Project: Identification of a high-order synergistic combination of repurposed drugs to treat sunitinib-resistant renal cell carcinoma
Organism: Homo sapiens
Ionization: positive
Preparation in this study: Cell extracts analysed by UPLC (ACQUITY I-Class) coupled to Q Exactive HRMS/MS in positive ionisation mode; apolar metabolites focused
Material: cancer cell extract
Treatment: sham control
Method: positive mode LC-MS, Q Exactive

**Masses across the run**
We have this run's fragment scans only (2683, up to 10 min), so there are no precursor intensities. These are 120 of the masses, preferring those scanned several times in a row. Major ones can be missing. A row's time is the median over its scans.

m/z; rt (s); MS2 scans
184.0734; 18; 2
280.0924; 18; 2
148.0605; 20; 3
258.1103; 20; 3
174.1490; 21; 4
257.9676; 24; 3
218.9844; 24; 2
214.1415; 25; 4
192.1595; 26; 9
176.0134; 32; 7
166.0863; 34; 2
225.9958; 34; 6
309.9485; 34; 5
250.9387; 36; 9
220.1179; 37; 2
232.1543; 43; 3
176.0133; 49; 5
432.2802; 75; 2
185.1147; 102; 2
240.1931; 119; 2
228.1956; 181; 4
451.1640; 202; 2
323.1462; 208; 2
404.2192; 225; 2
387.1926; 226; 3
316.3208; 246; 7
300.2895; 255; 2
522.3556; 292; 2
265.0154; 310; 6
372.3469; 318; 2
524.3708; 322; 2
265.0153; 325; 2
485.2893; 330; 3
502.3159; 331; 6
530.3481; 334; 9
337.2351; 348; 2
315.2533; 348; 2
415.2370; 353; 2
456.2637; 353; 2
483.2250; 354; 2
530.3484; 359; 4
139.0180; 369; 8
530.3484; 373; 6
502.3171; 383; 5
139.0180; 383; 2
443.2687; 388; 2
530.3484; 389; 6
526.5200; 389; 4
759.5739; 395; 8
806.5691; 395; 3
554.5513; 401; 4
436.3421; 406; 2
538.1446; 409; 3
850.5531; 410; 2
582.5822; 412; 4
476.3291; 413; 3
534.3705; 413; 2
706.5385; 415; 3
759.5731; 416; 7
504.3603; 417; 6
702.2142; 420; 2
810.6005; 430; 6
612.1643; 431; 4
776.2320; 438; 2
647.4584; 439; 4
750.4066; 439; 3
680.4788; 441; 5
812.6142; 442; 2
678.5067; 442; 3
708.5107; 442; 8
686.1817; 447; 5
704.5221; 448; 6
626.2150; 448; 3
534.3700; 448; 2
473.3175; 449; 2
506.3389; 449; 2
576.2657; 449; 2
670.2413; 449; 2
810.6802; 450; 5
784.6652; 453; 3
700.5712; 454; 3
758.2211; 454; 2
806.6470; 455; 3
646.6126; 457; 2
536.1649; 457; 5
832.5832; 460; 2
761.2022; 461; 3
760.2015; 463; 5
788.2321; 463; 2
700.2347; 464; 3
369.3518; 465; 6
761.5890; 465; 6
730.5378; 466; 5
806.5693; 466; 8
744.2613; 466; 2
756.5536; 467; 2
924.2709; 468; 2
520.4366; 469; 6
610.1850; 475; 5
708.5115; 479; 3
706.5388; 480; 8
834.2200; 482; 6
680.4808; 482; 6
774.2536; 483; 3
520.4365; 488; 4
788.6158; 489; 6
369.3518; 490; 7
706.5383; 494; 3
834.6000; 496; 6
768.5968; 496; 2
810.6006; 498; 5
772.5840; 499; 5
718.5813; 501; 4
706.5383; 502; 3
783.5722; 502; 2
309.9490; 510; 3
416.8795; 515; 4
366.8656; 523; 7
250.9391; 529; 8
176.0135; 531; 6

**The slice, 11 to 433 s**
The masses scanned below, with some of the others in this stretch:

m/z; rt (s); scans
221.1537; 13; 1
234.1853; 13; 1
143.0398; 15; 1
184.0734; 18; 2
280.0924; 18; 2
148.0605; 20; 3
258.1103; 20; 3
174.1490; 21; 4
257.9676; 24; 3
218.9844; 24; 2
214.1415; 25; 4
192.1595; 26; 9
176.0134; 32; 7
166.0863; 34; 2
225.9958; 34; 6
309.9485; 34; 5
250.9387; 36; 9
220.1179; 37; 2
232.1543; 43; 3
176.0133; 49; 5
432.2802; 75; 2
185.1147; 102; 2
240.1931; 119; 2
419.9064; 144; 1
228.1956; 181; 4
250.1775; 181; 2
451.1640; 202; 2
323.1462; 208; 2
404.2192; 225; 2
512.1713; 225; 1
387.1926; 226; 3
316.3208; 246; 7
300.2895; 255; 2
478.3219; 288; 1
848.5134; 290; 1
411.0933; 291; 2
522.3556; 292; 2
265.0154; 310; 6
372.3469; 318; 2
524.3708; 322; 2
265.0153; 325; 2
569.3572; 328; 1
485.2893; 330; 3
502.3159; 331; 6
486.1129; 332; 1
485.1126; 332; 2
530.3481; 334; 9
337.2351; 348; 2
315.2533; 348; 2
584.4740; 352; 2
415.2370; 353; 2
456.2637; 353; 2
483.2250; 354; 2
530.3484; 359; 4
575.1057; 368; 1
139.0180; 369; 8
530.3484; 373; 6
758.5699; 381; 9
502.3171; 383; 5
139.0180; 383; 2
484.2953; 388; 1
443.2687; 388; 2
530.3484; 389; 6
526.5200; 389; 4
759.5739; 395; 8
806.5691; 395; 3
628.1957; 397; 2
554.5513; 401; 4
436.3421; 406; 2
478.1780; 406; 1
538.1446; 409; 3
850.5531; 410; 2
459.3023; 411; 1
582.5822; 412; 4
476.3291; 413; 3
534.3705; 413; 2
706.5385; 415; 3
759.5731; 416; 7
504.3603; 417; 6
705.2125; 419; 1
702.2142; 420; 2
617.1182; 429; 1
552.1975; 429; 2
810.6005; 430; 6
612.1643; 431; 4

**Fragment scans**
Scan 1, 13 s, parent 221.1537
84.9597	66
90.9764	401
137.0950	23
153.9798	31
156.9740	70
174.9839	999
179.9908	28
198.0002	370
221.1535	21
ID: Tentative composition C14H21O2+. This spectrum alone may not be enough to confirm it. Some main peaks are unassigned, so the spectrum may be mixed.

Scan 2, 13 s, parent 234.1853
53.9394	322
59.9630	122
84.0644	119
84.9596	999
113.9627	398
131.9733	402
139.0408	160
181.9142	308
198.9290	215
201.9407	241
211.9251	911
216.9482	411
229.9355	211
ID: Tentative composition C15H24NO+. Some main peaks are unassigned, so the spectrum may be mixed.

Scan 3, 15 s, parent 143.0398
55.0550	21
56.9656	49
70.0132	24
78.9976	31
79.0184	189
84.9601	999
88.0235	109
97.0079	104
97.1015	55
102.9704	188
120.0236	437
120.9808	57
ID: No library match. Formula: undetermined.

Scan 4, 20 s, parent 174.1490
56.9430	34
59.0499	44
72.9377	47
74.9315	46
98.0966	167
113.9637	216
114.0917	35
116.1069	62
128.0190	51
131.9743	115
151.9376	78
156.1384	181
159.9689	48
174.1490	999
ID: Likely formula C9H19NO2 ([M+H]+, ion C9H20NO2+).

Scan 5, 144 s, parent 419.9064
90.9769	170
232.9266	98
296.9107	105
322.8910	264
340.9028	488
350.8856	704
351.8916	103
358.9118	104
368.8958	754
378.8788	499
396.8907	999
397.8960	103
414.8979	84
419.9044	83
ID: Reads as inorganic or metal-containing ion. Confidence 0.65.

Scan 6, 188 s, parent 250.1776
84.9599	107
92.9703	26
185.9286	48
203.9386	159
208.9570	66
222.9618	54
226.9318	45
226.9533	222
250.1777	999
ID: Ion formula C13H25NNaO2+; adduct and structure open. Another ion of the same compound would help confirm this.

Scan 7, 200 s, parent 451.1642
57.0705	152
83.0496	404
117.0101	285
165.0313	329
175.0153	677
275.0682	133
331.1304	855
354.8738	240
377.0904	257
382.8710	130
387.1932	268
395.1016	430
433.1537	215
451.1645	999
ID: Tentative composition C19H33O8P2+. Confidence 0.61.
Assigned peaks:
451.1645 = precursor
433.1537 = C19H31O7P2+ (loss of H2O)
395.1016 = C15H25O8P2+ (loss of C4H8)
377.0904 = C15H23O7P2+ (loss of C4H10O)
175.0153 = C6H8O4P+
165.0313 = C5H10O4P+
83.0496 = C5H7O+
57.0705 = C4H9+

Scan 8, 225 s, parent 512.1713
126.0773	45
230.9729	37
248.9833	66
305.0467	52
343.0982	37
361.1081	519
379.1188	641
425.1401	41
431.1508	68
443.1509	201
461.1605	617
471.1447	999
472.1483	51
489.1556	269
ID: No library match. Formula candidates: C18H30N3O14+ 0.11.

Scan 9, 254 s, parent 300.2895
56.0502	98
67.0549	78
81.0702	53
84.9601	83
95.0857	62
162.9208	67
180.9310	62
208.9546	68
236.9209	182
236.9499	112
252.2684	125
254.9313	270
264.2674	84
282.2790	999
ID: Likely formula C18H37NO2 ([M+H]+, ion C18H38NO2+). Confidence 0.73.
Assigned peaks:
282.2790 = C18H36NO+ (loss of H2O)
252.2684 = C17H34N+ (loss of CH4O2)
95.0857 = C7H11+
81.0702 = C6H9+
67.0549 = C5H7+
56.0502 = C3H6N+

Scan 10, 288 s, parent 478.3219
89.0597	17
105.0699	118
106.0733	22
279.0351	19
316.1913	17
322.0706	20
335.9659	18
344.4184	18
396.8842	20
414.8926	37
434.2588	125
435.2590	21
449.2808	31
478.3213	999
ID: Tentative composition C33H40N3+.

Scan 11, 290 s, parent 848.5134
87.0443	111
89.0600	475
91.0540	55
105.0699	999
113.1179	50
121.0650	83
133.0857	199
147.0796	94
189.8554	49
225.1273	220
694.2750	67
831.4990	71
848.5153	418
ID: Likely formula C46H70O13 ([M+NH4]+, ion C46H74NO13+). Confidence 0.70.
Possible structures for C46H70O13 [M+NH4]+ (probability):
CC(OCCOCCOCCOCCOCCOCCOCCOCCOCCOCCOCCOCCOc1ccc(C(C)c2ccccc2)cc1)c1ccccc1 (in silico) 11%
something else 89%
Assigned peaks:
848.5153 = precursor
225.1273 = C16H17O+
121.0650 = C8H9O+
105.0699 = C8H9+
91.0540 = C7H7+
87.0443 = C4H7O2+

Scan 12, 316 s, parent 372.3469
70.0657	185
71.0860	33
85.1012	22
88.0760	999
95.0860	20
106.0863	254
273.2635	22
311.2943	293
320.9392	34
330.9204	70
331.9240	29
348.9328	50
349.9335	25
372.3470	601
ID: Likely formula C22H45NO3 ([M+H]+, ion C22H46NO3+). Confidence 0.89.
Assigned peaks:
372.3470 = precursor
311.2943 = C20H39O2+ (loss of C2H7NO)
106.0863 = C4H12NO2+
88.0760 = C4H10NO+
70.0657 = C4H8N+

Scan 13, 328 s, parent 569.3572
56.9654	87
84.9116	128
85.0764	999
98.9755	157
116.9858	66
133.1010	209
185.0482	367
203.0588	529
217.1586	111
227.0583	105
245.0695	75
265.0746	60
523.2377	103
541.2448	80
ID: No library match. Formula: undetermined. By mass alone: 133.1010 C10H13+, 85.0764 C4H9N2+.

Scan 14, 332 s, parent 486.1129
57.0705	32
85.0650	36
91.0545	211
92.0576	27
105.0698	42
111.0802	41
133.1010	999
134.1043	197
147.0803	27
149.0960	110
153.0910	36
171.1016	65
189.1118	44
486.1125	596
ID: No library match. Formula: undetermined. By mass alone: 133.1010 C10H13+, 91.0545 C7H7+.

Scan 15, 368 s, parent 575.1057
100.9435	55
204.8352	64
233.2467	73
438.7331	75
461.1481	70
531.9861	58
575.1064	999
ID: Reads as inorganic or metal-containing ion. Confidence 0.65.

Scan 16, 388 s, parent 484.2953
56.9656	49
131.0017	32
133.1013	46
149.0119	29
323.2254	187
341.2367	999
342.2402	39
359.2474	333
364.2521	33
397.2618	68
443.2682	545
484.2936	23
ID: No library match. Formula: undetermined.

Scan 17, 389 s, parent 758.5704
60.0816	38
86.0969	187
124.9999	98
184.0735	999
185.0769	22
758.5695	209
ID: Level 3: PC 34:2 | C42H80NO8P | [M+H]+.
Assigned peaks:
758.5695 = precursor
184.0735 = C5H15NO4P+
124.9999 = C2H6O4P+
86.0969 = C5H12N+

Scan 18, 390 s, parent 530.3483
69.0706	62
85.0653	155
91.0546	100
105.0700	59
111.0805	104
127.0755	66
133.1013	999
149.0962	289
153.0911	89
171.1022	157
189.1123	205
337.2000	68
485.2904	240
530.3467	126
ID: Likely formula C31H44O6 ([M+NH4]+, ion C31H48NO6+). Confidence 0.90. Class: Benzene and substituted derivatives.
Assigned peaks:
530.3467 = precursor
485.2904 = C29H41O6+ (loss of C2H7N)
337.2000 = C19H29O5+
189.1123 = C9H17O4+
171.1022 = C9H15O3+
153.0911 = C9H13O2+
149.0962 = C10H13O+
133.1013 = C10H13+
127.0755 = C7H11O2+
111.0805 = C7H11O+
105.0700 = C8H9+
91.0546 = C7H7+
85.0653 = C5H9O+
69.0706 = C5H9+

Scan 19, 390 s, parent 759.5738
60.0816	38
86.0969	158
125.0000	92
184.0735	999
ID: Likely the lipid PC 34:2 (C42H80NO8P, [M+H]+). The selected precursor is its M+1 isotope peak. Confidence 0.89.

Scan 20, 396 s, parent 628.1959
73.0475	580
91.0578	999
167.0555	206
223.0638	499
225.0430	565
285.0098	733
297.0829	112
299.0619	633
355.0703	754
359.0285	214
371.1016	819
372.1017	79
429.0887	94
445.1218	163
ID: Reads as siloxane background ion. Confidence 0.95.

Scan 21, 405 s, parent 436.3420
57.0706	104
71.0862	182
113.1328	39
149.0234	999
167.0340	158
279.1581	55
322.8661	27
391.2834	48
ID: Likely formula C26H42O4 ([M+NH4]+, ion C26H46NO4+). Confidence 0.92. Class: Benzene and substituted derivatives.
Possible structures for C26H42O4 [M+NH4]+ (probability):
Dinonyl phthalate, CCCCCCCCCOC(=O)c1ccccc1C(=O)OCCCCCCCCC 11%
Octyl decyl phthalate, CCCCCCCCCCOC(=O)c1ccccc1C(=O)OCCCCCCCC 5%
1-O-heptyl 2-O-undecyl benzene-1,2-dicarboxylate, CCCCCCCCCCCOC(=O)c1ccccc1C(=O)OCCCCCCC 4%
bis(2-ethylheptyl) benzene-1,2-dicarboxylate, CCCCCC(CC)COC(=O)c1ccccc1C(=O)OCC(CC)CCCCC 3%
something else 77%
Assigned peaks:
391.2834 = C24H39O4+ (loss of C2H7N)
167.0340 = C8H7O4+
149.0234 = C8H5O3+
71.0862 = C5H11+
57.0706 = C4H9+

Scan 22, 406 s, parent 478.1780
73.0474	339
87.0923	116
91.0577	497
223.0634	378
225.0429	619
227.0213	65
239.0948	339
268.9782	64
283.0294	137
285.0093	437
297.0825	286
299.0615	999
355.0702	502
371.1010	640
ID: Reads as siloxane background ion. Confidence 0.95.

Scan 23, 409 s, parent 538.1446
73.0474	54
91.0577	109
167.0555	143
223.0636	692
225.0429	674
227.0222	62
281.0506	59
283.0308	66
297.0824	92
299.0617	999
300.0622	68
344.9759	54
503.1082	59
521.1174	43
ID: Reads as siloxane background ion. Confidence 0.95.

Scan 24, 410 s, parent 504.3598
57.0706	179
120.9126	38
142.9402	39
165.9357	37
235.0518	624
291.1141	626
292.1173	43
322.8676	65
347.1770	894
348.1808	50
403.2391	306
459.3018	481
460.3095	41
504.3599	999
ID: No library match. Formula candidates: C30H51NO3P+ 0.23. Neutral losses: C2H7N to 459.3018. By mass alone: 57.0706 C4H9+.

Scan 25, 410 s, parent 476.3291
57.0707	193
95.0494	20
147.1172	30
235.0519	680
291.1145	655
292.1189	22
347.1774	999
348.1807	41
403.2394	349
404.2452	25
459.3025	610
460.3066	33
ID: [M+NH4]+ of C28H43O3P; best candidate, uncertain: bis(2,4-ditert-butylphenyl) hydrogen phosphite, CC(C)(C)c1ccc(OP(O)Oc2ccc(C(C)(C)C)cc2C(C)(C)C)c(C(C)(C)C)c1. Confidence 0.58. Class: Benzene and substituted derivatives.
Possible structures for C28H43O3P [M+NH4]+ (probability):
bis(2,4-ditert-butylphenyl) hydrogen phosphite, CC(C)(C)c1ccc(OP(O)Oc2ccc(C(C)(C)C)cc2C(C)(C)C)c(C(C)(C)C)c1 58%
something else 42%
Assigned peaks:
459.3025 = C28H44O3P+ (loss of NH3)
403.2394 = C24H36O3P+ (loss of C4H11N)
347.1774 = C20H28O3P+
291.1145 = C16H20O3P+
235.0519 = C12H12O3P+
57.0707 = C4H9+

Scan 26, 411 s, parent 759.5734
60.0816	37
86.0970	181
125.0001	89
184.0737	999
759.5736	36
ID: Lipid PC 34:2 (C42H80NO8P, [M+H]+); chains and positions are not fixed. The selected precursor is its M+1 isotope peak. Confidence 0.90.

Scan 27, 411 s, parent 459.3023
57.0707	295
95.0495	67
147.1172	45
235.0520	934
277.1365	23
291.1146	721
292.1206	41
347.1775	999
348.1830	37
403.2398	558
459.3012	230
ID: Comes out with scan 25, and together they fit one molecule, C28H43O3P, as [M+NH4]+ there and [M+H]+ here. The ion is then C28H44O3P+.
Possible structures for C28H43O3P [M+H]+ (probability):
bis(2,4-ditert-butylphenyl) hydrogen phosphite, CC(C)(C)c1ccc(OP(O)Oc2ccc(C(C)(C)C)cc2C(C)(C)C)c(C(C)(C)C)c1 49%
bis(3,5-ditert-butylphenyl) hydrogen phosphite, CC(C)(C)c1cc(OP(O)Oc2cc(C(C)(C)C)cc(C(C)(C)C)c2)cc(C(C)(C)C)c1 3%
bis(3,4-ditert-butylphenyl) hydrogen phosphite, CC(C)(C)c1ccc(OP(O)Oc2ccc(C(C)(C)C)c(C(C)(C)C)c2)cc1C(C)(C)C 3%
something else 45%
Assigned peaks:
459.3012 = precursor
403.2398 = C24H36O3P+ (loss of C4H8)
347.1775 = C20H28O3P+
291.1146 = C16H20O3P+
235.0520 = C12H12O3P+
147.1172 = C11H15+
57.0707 = C4H9+

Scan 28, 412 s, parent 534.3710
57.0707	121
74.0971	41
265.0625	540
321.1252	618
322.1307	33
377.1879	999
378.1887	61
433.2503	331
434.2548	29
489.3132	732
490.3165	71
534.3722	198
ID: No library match. Formula candidates: C31H53NO4P+ 0.88. If right, neutral C31H52NO4P, [M+H]+. If C31H53NO4P+: assigned ions: 489.3132 C29H46O4P+, 433.2503 C25H38O4P+, 377.1879 C21H30O4P+, 321.1252 C17H22O4P+, 265.0625 C13H14O4P+, 74.0971 C4H12N+, 57.0707 C4H9+. Neutral losses: C2H7N to 489.3132.

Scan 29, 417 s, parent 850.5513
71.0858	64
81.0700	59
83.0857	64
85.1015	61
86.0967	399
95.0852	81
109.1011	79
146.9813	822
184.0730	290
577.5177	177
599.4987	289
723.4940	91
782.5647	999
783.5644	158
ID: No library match. Formula: undetermined. By mass alone: 109.1011 C8H13+, 95.0852 C7H11+, 86.0967 C5H12N+, 85.1015 C6H13+, 83.0857 C6H11+, 81.0700 C6H9+, 71.0858 C5H11+.

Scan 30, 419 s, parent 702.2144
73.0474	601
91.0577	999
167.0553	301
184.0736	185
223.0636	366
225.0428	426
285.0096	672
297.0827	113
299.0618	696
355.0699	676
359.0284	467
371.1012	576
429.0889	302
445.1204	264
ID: Reads as siloxane background ion. Confidence 0.95.

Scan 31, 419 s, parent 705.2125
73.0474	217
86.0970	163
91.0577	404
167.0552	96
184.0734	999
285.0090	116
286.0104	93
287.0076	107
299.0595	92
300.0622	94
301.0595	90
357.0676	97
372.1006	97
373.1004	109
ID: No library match. Formula candidates: C33H38FN2O12S+ 0.88. If C33H38FN2O12S+: peaks explained: 301.0595 C9H17O9S+, 167.0552 C5H11O6+, 91.0577 C4H11S+, 86.0970 C5H12N+.

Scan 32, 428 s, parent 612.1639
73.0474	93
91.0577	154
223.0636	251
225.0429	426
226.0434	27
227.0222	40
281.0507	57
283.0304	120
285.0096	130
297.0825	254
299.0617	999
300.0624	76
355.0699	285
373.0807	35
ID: Reads as siloxane background ion. Confidence 0.95.

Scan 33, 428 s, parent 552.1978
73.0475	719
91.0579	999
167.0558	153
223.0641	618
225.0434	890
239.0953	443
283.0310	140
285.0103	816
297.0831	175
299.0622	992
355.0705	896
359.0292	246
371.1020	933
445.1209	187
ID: Reads as siloxane background ion. Confidence 0.95.

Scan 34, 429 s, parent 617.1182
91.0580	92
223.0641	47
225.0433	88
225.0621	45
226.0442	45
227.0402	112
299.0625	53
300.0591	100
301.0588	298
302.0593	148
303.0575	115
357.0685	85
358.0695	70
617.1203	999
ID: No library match. Formula: undetermined.

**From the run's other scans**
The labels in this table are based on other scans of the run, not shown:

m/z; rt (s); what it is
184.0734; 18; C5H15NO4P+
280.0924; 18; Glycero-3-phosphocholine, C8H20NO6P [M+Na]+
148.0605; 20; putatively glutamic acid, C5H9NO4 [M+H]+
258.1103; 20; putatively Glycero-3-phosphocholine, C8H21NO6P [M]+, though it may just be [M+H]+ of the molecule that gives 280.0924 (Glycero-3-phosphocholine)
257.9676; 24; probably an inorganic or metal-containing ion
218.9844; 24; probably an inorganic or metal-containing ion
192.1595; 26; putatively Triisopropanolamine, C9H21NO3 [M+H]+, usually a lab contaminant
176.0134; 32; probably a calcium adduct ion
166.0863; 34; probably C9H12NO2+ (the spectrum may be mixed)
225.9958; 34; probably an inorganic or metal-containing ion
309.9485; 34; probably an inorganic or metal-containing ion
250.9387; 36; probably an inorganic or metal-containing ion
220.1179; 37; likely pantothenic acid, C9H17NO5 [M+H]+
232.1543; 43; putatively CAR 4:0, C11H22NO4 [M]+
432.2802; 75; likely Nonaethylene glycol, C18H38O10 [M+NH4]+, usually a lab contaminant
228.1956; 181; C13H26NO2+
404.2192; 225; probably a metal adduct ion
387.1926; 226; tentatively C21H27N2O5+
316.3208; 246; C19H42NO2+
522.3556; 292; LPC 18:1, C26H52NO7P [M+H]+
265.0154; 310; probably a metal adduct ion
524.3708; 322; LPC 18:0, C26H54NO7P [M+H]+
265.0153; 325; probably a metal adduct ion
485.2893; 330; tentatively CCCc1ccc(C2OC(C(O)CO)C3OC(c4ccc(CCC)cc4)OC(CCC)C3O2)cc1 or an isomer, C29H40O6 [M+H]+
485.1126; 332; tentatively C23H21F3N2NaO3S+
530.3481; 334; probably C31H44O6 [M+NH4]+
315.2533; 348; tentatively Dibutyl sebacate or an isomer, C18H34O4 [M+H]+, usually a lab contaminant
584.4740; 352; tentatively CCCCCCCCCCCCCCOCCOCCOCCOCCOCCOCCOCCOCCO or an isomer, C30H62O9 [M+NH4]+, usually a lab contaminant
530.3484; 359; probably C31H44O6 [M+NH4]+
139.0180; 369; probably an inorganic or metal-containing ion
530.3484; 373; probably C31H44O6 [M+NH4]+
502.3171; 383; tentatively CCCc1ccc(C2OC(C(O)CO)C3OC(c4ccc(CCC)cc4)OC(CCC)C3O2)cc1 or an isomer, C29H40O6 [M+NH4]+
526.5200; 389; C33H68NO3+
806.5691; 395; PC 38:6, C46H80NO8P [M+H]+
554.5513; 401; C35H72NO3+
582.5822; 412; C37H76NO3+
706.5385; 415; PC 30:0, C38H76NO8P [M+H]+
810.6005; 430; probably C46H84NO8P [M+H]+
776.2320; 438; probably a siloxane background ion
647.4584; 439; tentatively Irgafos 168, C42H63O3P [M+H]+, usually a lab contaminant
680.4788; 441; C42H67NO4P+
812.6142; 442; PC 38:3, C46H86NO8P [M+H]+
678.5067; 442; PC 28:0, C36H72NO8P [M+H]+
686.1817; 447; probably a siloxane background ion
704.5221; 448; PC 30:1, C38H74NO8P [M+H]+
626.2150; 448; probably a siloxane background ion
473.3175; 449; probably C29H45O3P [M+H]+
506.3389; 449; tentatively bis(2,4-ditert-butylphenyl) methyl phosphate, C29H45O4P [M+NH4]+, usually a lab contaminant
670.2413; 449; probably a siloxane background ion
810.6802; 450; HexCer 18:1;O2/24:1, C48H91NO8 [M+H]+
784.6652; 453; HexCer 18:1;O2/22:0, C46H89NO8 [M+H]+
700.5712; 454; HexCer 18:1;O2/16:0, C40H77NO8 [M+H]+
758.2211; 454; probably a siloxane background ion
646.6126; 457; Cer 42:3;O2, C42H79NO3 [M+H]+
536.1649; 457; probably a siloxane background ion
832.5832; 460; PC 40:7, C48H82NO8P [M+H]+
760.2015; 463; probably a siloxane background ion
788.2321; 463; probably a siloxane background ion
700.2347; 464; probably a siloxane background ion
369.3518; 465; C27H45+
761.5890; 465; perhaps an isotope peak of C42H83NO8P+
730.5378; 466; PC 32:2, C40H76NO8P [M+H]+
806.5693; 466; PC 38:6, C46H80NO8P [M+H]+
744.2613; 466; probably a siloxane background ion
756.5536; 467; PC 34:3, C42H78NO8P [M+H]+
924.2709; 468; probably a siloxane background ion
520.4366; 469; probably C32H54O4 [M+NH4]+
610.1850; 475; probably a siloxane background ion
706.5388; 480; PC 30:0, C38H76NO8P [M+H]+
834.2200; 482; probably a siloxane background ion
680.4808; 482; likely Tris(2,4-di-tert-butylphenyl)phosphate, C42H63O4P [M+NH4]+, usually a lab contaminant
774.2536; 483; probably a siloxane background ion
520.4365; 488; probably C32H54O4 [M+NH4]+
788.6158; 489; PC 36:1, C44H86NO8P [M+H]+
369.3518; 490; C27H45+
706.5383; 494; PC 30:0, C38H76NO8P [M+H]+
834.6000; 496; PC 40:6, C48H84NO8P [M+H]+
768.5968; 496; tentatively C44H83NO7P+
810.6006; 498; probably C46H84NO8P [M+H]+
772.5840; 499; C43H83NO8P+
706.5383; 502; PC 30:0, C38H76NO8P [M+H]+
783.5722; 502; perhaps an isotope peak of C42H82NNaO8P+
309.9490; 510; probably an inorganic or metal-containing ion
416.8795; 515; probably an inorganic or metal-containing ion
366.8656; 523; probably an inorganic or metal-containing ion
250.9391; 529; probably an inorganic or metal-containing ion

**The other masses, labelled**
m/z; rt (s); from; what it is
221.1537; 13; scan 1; tentatively C14H21O2+ (the spectrum may be mixed)
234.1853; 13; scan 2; tentatively C15H24NO+ (the spectrum may be mixed)
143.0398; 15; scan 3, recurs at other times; unknown (perhaps background, or a peak's tail)
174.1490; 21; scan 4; probably C9H19NO2 [M+H]+
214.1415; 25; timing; probably [M+Na]+ of the molecule that gives 192.1595 (putatively Triisopropanolamine), usually a lab contaminant
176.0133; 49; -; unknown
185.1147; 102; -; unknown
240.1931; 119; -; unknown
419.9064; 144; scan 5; probably an inorganic or metal-containing ion
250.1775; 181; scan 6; probably C13H25NNaO2+
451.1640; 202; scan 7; tentatively C19H33O8P2+
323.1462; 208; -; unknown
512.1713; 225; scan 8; unknown
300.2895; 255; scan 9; probably C18H37NO2 [M+H]+
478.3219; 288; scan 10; tentatively C33H40N3+
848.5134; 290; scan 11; probably C46H70O13 [M+NH4]+
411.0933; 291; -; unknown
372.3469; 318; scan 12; probably C22H45NO3 [M+H]+
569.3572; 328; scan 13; unknown
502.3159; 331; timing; probably [M+NH4]+ of the molecule that gives 485.2893 (C29H40O6)
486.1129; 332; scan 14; unknown
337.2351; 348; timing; probably [M+Na]+ of the molecule that gives 315.2533 (tentatively Dibutyl sebacate or an isomer), usually a lab contaminant
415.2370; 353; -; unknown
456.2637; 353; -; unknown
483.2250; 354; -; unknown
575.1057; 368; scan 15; probably an inorganic or metal-containing ion
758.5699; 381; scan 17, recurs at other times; PC 34:2, C42H80NO8P [M+H]+ (perhaps background, or a peak's tail)
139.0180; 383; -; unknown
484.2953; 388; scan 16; unknown
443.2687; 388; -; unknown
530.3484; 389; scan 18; probably C31H44O6 [M+NH4]+
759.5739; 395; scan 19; perhaps an isotope peak of C42H81NO8P+
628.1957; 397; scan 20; probably a siloxane background ion
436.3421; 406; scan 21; probably C26H42O4 [M+NH4]+
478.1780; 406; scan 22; probably a siloxane background ion
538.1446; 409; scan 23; probably a siloxane background ion
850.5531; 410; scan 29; unknown
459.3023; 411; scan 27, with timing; probably [M+H]+ of the molecule that gives 476.3291 (C28H43O3P), usually a lab contaminant
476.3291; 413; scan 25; tentatively bis(2,4-ditert-butylphenyl) hydrogen phosphite, C28H43O3P [M+NH4]+, usually a lab contaminant
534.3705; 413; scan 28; unknown
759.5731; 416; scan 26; perhaps an isotope peak of C42H81NO8P+
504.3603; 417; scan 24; unknown
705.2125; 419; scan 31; unknown
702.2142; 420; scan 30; probably a siloxane background ion
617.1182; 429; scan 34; unknown
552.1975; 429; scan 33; probably a siloxane background ion
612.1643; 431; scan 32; probably a siloxane background ion
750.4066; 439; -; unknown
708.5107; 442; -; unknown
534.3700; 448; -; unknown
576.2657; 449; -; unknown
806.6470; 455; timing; probably [M+Na]+ of the molecule that gives 784.6652 (HexCer 18:1;O2/22:0)
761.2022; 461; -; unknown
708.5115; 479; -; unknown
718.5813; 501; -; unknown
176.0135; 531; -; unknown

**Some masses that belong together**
- At 26 s, 2 masses probably come from one molecule, putatively Triisopropanolamine (C9H21NO3), usually a lab contaminant: 192.1595 [M+H]+ and 214.1415 [M+Na]+.
- At 330 s, 2 masses probably come from one molecule, tentatively CCCc1ccc(C2OC(C(O)CO)C3OC(c4ccc(CCC)cc4)OC(CCC)C3O2)cc1 or an isomer (C29H40O6): 485.2893 [M+H]+ and 502.3159 [M+NH4]+.
- At 348 s, 2 masses probably come from one molecule, tentatively Dibutyl sebacate or an isomer (C18H34O4), usually a lab contaminant: 315.2533 [M+H]+ and 337.2351 [M+Na]+.
- At 413 s, 2 masses probably come from one molecule, tentatively bis(2,4-ditert-butylphenyl) hydrogen phosphite (C28H43O3P), usually a lab contaminant: 476.3291 [M+NH4]+ and 459.3023 [M+H]+.
- At 453 s, 2 masses probably come from one molecule, HexCer 18:1;O2/22:0 (C46H89NO8): 784.6652 [M+H]+ and 806.6470 [M+Na]+.